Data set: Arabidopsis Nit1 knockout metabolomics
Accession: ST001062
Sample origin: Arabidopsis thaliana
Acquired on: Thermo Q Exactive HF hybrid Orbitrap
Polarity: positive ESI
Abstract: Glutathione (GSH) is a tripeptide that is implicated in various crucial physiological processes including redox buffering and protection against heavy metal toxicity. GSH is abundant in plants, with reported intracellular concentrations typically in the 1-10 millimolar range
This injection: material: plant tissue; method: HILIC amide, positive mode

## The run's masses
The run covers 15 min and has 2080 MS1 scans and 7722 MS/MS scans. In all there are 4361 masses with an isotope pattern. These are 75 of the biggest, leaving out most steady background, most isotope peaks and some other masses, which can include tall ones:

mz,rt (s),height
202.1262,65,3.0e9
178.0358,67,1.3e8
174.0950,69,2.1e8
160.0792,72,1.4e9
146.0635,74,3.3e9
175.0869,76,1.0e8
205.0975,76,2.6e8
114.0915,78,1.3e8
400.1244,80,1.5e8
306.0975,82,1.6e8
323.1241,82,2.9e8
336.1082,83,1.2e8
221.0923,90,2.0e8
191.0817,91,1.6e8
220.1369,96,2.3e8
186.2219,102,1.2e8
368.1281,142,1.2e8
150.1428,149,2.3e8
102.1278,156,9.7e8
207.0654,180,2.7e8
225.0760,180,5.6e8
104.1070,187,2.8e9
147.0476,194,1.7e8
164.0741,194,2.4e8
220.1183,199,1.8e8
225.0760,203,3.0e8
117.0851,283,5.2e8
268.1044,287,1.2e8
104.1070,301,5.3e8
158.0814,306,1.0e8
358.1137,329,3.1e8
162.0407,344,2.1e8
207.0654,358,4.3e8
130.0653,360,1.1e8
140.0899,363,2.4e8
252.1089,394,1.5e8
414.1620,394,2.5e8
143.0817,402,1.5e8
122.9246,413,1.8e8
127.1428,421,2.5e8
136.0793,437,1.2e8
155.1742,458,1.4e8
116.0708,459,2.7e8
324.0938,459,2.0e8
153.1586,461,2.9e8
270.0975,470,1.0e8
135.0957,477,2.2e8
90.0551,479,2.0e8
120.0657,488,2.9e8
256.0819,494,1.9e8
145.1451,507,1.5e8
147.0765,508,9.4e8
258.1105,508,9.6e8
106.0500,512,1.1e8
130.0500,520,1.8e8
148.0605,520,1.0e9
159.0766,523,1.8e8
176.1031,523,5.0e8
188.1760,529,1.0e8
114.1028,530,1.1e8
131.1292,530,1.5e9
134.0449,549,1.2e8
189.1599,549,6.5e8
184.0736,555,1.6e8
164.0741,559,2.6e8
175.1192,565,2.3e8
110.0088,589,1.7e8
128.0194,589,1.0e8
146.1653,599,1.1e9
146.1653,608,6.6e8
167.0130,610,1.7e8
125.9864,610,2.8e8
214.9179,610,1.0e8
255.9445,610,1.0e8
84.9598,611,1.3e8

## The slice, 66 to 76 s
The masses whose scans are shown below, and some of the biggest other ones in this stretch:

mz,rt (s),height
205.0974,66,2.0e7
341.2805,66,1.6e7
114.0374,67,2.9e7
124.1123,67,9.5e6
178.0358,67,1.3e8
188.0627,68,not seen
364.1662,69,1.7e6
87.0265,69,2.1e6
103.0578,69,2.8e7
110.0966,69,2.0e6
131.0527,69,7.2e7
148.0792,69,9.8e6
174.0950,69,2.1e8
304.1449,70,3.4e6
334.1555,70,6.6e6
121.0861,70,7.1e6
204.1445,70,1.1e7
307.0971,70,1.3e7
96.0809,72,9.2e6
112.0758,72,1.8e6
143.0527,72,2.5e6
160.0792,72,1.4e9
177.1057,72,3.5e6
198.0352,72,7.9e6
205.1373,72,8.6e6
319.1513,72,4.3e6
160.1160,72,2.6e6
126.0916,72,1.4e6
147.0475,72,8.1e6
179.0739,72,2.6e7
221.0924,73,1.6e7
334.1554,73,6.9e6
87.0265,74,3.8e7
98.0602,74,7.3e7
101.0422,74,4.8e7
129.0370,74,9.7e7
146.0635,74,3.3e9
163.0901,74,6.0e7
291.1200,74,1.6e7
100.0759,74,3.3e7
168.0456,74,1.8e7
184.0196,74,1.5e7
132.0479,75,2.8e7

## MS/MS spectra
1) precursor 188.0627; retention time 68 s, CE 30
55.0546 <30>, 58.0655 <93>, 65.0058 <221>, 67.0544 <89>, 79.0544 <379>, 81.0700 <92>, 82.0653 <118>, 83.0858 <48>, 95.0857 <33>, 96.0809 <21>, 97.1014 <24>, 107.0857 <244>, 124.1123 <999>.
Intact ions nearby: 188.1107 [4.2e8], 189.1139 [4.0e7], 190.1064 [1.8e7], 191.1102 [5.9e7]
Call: No formula scored well. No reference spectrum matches. The spectrum may be mixed.

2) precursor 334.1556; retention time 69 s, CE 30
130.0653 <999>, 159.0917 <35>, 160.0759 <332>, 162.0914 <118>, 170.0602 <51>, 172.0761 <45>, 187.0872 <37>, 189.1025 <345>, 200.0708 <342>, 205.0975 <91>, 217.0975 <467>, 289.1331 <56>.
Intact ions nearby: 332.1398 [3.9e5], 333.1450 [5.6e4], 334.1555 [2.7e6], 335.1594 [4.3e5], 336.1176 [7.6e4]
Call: Level 3: related to the [M+H]+ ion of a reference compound, Oc1ccc2[nH]cc(CCNCc3c[nH]c4ccccc34)c2c1, with +CO (+27.9949 Da). Formula C20H19N3O2, [M+H]+. Treat the relationship as a lead only.
Peaks: 130.0653 C9H8N+ | 160.0759 C10H10NO+ | 162.0914 C10H12NO+ | 172.0761 C11H10NO+ | 189.1025 C11H13N2O+ | 200.0708 C12H10NO2+ | 205.0975 C11H13N2O2+ | 217.0975 C12H13N2O2+ | 289.1331 C19H17N2O+ (CH3NO lost)

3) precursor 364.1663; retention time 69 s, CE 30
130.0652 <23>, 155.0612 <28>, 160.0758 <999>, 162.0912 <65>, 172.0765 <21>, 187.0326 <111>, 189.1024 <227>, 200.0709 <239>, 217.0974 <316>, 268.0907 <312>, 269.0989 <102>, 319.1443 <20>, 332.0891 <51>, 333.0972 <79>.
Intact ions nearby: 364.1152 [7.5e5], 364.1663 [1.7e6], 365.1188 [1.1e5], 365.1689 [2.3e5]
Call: Ion C21H22N3O3+, likely [M+H]+ of C21H21N3O3; structure open.
Peaks: 160.0758 C10H10NO+ | 162.0912 C10H12NO+ | 189.1024 C11H13N2O+ | 200.0709 C12H10NO2+ | 217.0974 C12H13N2O2+

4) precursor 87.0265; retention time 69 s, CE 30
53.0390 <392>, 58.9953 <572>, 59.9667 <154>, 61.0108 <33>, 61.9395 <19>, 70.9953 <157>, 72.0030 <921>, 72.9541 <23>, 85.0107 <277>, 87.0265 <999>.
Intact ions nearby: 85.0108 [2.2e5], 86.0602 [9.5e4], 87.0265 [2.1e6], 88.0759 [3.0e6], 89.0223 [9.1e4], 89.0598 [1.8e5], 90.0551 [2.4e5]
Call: Ion formula C4H7S+; adduct and structure open. May be an in-source fragment.
Peaks: 53.0390 C4H5+ (H2S lost) | 58.9953 C2H3S+ (C2H4 lost) | 70.9953 C3H3S+ (CH4 lost) | 87.0265 precursor

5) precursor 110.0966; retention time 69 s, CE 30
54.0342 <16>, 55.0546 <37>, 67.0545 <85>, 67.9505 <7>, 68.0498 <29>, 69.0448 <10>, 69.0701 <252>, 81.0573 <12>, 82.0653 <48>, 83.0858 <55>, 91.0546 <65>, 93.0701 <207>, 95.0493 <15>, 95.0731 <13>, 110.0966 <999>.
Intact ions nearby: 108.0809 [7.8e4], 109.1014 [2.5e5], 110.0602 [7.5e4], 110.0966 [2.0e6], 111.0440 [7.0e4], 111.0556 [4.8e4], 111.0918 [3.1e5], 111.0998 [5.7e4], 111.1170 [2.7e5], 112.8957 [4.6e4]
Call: Ion formula C7H12N+; adduct and structure open. Class: Organonitrogen compounds. May be an in-source fragment.
Peaks: 54.0342 C3H4N+ (C4H8 lost) | 55.0546 C4H7+ (C3H5N lost) | 67.0545 C5H7+ (C2H5N lost) | 68.0498 C4H6N+ (C3H6 lost) | 69.0701 C5H9+ (C2H3N lost) | 82.0653 C5H8N+ (C2H4 lost) | 83.0858 C6H11+ (HCN lost) | 93.0701 C7H9+ (NH3 lost) | 110.0966 precursor

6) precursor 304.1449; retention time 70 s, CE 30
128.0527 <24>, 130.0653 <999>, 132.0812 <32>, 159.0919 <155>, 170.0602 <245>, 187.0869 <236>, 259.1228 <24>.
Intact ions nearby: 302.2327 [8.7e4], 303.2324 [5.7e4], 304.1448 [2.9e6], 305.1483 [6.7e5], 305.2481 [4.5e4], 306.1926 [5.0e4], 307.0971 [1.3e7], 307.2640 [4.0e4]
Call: Ion C19H18N3O+, likely [M+H]+ of C19H17N3O; structure open.
Peaks: 130.0653 C9H8N+ | 159.0919 C10H11N2+ | 170.0602 C11H8NO+ | 187.0869 C11H11N2O+

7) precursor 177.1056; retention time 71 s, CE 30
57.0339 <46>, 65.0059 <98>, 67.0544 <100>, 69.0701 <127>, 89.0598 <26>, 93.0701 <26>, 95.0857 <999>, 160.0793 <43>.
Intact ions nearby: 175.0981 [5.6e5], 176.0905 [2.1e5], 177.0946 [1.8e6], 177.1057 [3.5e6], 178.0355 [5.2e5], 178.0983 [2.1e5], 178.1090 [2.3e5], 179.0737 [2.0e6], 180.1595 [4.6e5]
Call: Ion formula C7H17N2OS+; adduct and structure open. Another ion of the same compound would help confirm this.
Peaks: 57.0339 C3H5O+ | 65.0059 CH5OS+ | 67.0544 C5H7+ | 69.0701 C5H9+ | 95.0857 C7H11+ | 160.0793 C7H14NOS+ (NH3 lost)

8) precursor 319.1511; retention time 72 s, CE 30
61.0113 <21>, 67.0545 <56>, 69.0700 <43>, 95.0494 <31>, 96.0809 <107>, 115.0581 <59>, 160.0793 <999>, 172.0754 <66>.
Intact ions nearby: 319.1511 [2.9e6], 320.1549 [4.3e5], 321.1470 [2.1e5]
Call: Comes out with scan 7, and together they fit one molecule, C7H13NOS, as [M+NH4]+ there and [2M+H]+ here. [2M+H]+ of C7H13NOS; best candidate, uncertain: 6-methylsulfinylhexanenitrile, C[S+]([O-])CCCCCC#N. Another ion of the same compound would help confirm this.
Peaks: 67.0545 C5H7+ | 69.0700 C5H9+ | 96.0809 C6H10N+ | 115.0581 C6H11S+ | 160.0793 C7H14NOS+ | 172.0754 C11H10NO+

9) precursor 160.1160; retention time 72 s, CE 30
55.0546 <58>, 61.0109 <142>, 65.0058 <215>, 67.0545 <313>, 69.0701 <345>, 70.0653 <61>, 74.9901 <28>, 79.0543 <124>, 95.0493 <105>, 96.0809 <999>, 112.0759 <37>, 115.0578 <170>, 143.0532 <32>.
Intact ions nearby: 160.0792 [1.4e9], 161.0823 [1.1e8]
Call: Tentative formulas, best first: C8H18NS+, score 0.59. If right, neutral C8H17NS, [M+H]+. If C8H18NS+: assigned product ions: 115.0578 C6H11S+, 96.0809 C6H10N+, 79.0543 C6H7+, 70.0653 C4H8N+, 69.0701 C5H9+, 67.0545 C5H7+, 61.0109 C2H5S+, 55.0546 C4H7+. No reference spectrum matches. The spectrum may be mixed.

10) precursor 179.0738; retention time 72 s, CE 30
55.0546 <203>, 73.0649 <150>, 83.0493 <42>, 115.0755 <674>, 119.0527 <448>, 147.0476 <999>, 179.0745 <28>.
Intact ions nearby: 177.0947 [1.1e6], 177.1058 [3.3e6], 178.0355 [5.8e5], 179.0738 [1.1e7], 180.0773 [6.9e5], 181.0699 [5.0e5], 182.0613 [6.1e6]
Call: Ion C7H15O3S+, likely [M+H]+ of C7H14O3S; structure open.
Peaks: 55.0546 C4H7+ | 73.0649 C4H9O+ | 83.0493 C5H7O+ | 115.0755 C6H11O2+ (CH4OS lost) | 119.0527 C5H11OS+ (C2H4O2 lost) | 147.0476 C6H11O2S+ (CH4O lost) | 179.0745 precursor
Chance of each structure for C7H14O3S [M+H]+: methyl 5-methylsulfinylpentanoate, COC(=O)CCCCS(C)=O (0.43) | none of these (0.57)

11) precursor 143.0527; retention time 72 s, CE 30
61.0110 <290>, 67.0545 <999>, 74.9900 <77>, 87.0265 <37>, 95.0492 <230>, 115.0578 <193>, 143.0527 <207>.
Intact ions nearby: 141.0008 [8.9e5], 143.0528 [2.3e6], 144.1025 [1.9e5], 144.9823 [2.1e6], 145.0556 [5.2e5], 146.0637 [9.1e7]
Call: Appears at about the same time as scan 8, and together they fit one molecule, C7H13NOS, as [2M+H]+ there and [M+H-NH3]+ here. The ion is then C7H11OS+.
Peaks: 61.0110 C2H5S+ (C5H6O lost) | 67.0545 C5H7+ (C2H4OS lost) | 74.9900 C2H3OS+ (C5H8 lost) | 95.0492 C6H7O+ (CH4S lost) | 115.0578 C6H11S+ (CO lost) | 143.0527 precursor

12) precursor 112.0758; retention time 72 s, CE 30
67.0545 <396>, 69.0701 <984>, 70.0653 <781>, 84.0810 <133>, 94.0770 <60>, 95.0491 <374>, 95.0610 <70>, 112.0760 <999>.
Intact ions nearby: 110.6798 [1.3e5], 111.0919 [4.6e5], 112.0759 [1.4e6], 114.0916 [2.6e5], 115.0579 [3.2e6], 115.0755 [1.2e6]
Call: Ion formula C6H10NO+; adduct and structure open.
Peaks: 67.0545 C5H7+ (CH3NO lost) | 69.0701 C5H9+ (HNCO lost) | 70.0653 C4H8N+ (C2H2O lost) | 84.0810 C5H10N+ (CO lost) | 95.0491 C6H7O+ (NH3 lost) | 112.0760 precursor

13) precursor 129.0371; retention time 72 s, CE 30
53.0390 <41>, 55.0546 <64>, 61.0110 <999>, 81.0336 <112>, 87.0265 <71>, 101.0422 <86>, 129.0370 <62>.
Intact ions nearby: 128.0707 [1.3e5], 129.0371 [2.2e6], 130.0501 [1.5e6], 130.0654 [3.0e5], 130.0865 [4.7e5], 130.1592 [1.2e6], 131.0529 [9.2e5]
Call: Ion formula C6H9OS+; adduct and structure open.
Peaks: 53.0390 C4H5+ (C2H4OS lost) | 55.0546 C4H7+ (C2H2OS lost) | 61.0110 C2H5S+ (C4H4O lost) | 81.0336 C5H5O+ (CH4S lost) | 87.0265 C4H7S+ (C2H2O lost) | 101.0422 C5H9S+ (CO lost) | 129.0370 precursor

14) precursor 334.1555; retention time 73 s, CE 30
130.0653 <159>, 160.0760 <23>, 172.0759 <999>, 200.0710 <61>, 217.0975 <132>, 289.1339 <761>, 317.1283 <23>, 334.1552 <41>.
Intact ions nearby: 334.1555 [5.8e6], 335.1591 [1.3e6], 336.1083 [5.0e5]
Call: Ion C20H20N3O2+, likely [M+H]+ of C20H19N3O2; structure open. Class: Indoles and derivatives.
Peaks: 130.0653 C9H8N+ | 172.0759 C11H10NO+ | 200.0710 C12H10NO2+ | 217.0975 C12H13N2O2+ | 289.1339 C19H17N2O+ (CH3NO lost) | 334.1552 precursor

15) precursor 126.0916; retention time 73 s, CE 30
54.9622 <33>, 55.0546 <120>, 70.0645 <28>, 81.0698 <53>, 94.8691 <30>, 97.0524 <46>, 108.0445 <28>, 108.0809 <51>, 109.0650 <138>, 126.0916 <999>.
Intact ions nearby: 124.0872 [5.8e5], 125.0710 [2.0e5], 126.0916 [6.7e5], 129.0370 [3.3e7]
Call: Ion formula C7H12NO+; adduct and structure open.
Peaks: 55.0546 C4H7+ (C3H5NO lost) | 70.0645 C4H8N+ (C3H4O lost) | 81.0698 C6H9+ (CH3NO lost) | 108.0809 C7H10N+ (H2O lost) | 109.0650 C7H9O+ (NH3 lost) | 126.0916 precursor

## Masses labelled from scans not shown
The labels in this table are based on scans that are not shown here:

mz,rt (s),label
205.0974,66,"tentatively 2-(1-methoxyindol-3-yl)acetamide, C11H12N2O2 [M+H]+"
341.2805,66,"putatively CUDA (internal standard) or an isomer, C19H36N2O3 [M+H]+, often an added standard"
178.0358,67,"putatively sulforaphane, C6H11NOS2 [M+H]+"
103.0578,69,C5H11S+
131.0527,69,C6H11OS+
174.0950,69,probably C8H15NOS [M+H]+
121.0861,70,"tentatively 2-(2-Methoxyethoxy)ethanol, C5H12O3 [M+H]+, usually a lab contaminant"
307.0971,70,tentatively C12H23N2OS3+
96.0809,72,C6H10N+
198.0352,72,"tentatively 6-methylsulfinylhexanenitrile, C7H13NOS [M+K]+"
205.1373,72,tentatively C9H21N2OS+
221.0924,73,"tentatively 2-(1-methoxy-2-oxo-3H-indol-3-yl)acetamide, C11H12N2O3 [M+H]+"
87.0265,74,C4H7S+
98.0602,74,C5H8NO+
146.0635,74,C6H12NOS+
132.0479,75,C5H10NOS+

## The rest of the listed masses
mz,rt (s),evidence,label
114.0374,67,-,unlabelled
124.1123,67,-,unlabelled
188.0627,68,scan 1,unlabelled
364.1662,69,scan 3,probably C21H21N3O3 [M+H]+
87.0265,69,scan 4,C4H7S+
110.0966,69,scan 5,C7H12N+
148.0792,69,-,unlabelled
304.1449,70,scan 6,probably C19H17N3O [M+H]+
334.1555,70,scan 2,probably C20H19N3O2 [M+H]+
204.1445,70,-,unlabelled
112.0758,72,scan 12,C6H10NO+
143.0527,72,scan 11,C7H11OS+
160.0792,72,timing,probably [M+H]+ of the molecule that gives 198.0352 (tentatively 6-methylsulfinylhexanenitrile)
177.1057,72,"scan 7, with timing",probably [M+NH4]+ of the molecule that gives 198.0352 (tentatively 6-methylsulfinylhexanenitrile)
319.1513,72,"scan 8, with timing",probably [2M+H]+ of the molecule that gives 198.0352 (tentatively 6-methylsulfinylhexanenitrile)
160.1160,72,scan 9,unlabelled
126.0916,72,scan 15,C7H12NO+
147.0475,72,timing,probably an in-source fragment of the molecule that gives 179.0739 (C7H14O3S)
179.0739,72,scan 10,probably C7H14O3S [M+H]+
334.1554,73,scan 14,probably C20H19N3O2 [M+H]+
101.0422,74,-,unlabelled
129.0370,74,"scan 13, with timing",probably [M+H-NH3]+ of the molecule that gives 146.0635 (C6H11NOS)
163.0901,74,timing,probably [M+NH4]+ of the molecule that gives 146.0635 (C6H11NOS)
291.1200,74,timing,probably [2M+H]+ of the molecule that gives 146.0635 (C6H11NOS)
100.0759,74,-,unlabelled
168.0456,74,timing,probably [M+Na]+ of the molecule that gives 146.0635 (C6H11NOS)
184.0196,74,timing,probably [M+K]+ of the molecule that gives 146.0635 (C6H11NOS)

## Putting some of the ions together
- At 72 s, 4 masses probably come from one molecule, tentatively 6-methylsulfinylhexanenitrile (C7H13NOS): 198.0352 [M+K]+, 160.0792 [M+H]+, 177.1057 [M+NH4]+ and 319.1513 [2M+H]+.
- At 72 s, 2 masses probably come from one molecule, C7H14O3S: 179.0739 [M+H]+ and 147.0475 fragment.
- At 74 s, 6 masses probably come from one molecule, C6H11NOS: 146.0635 [M+H]+, 168.0456 [M+Na]+, 163.0901 [M+NH4]+, 184.0196 [M+K]+, 291.1200 [2M+H]+ and 129.0370 [M+H-NH3]+.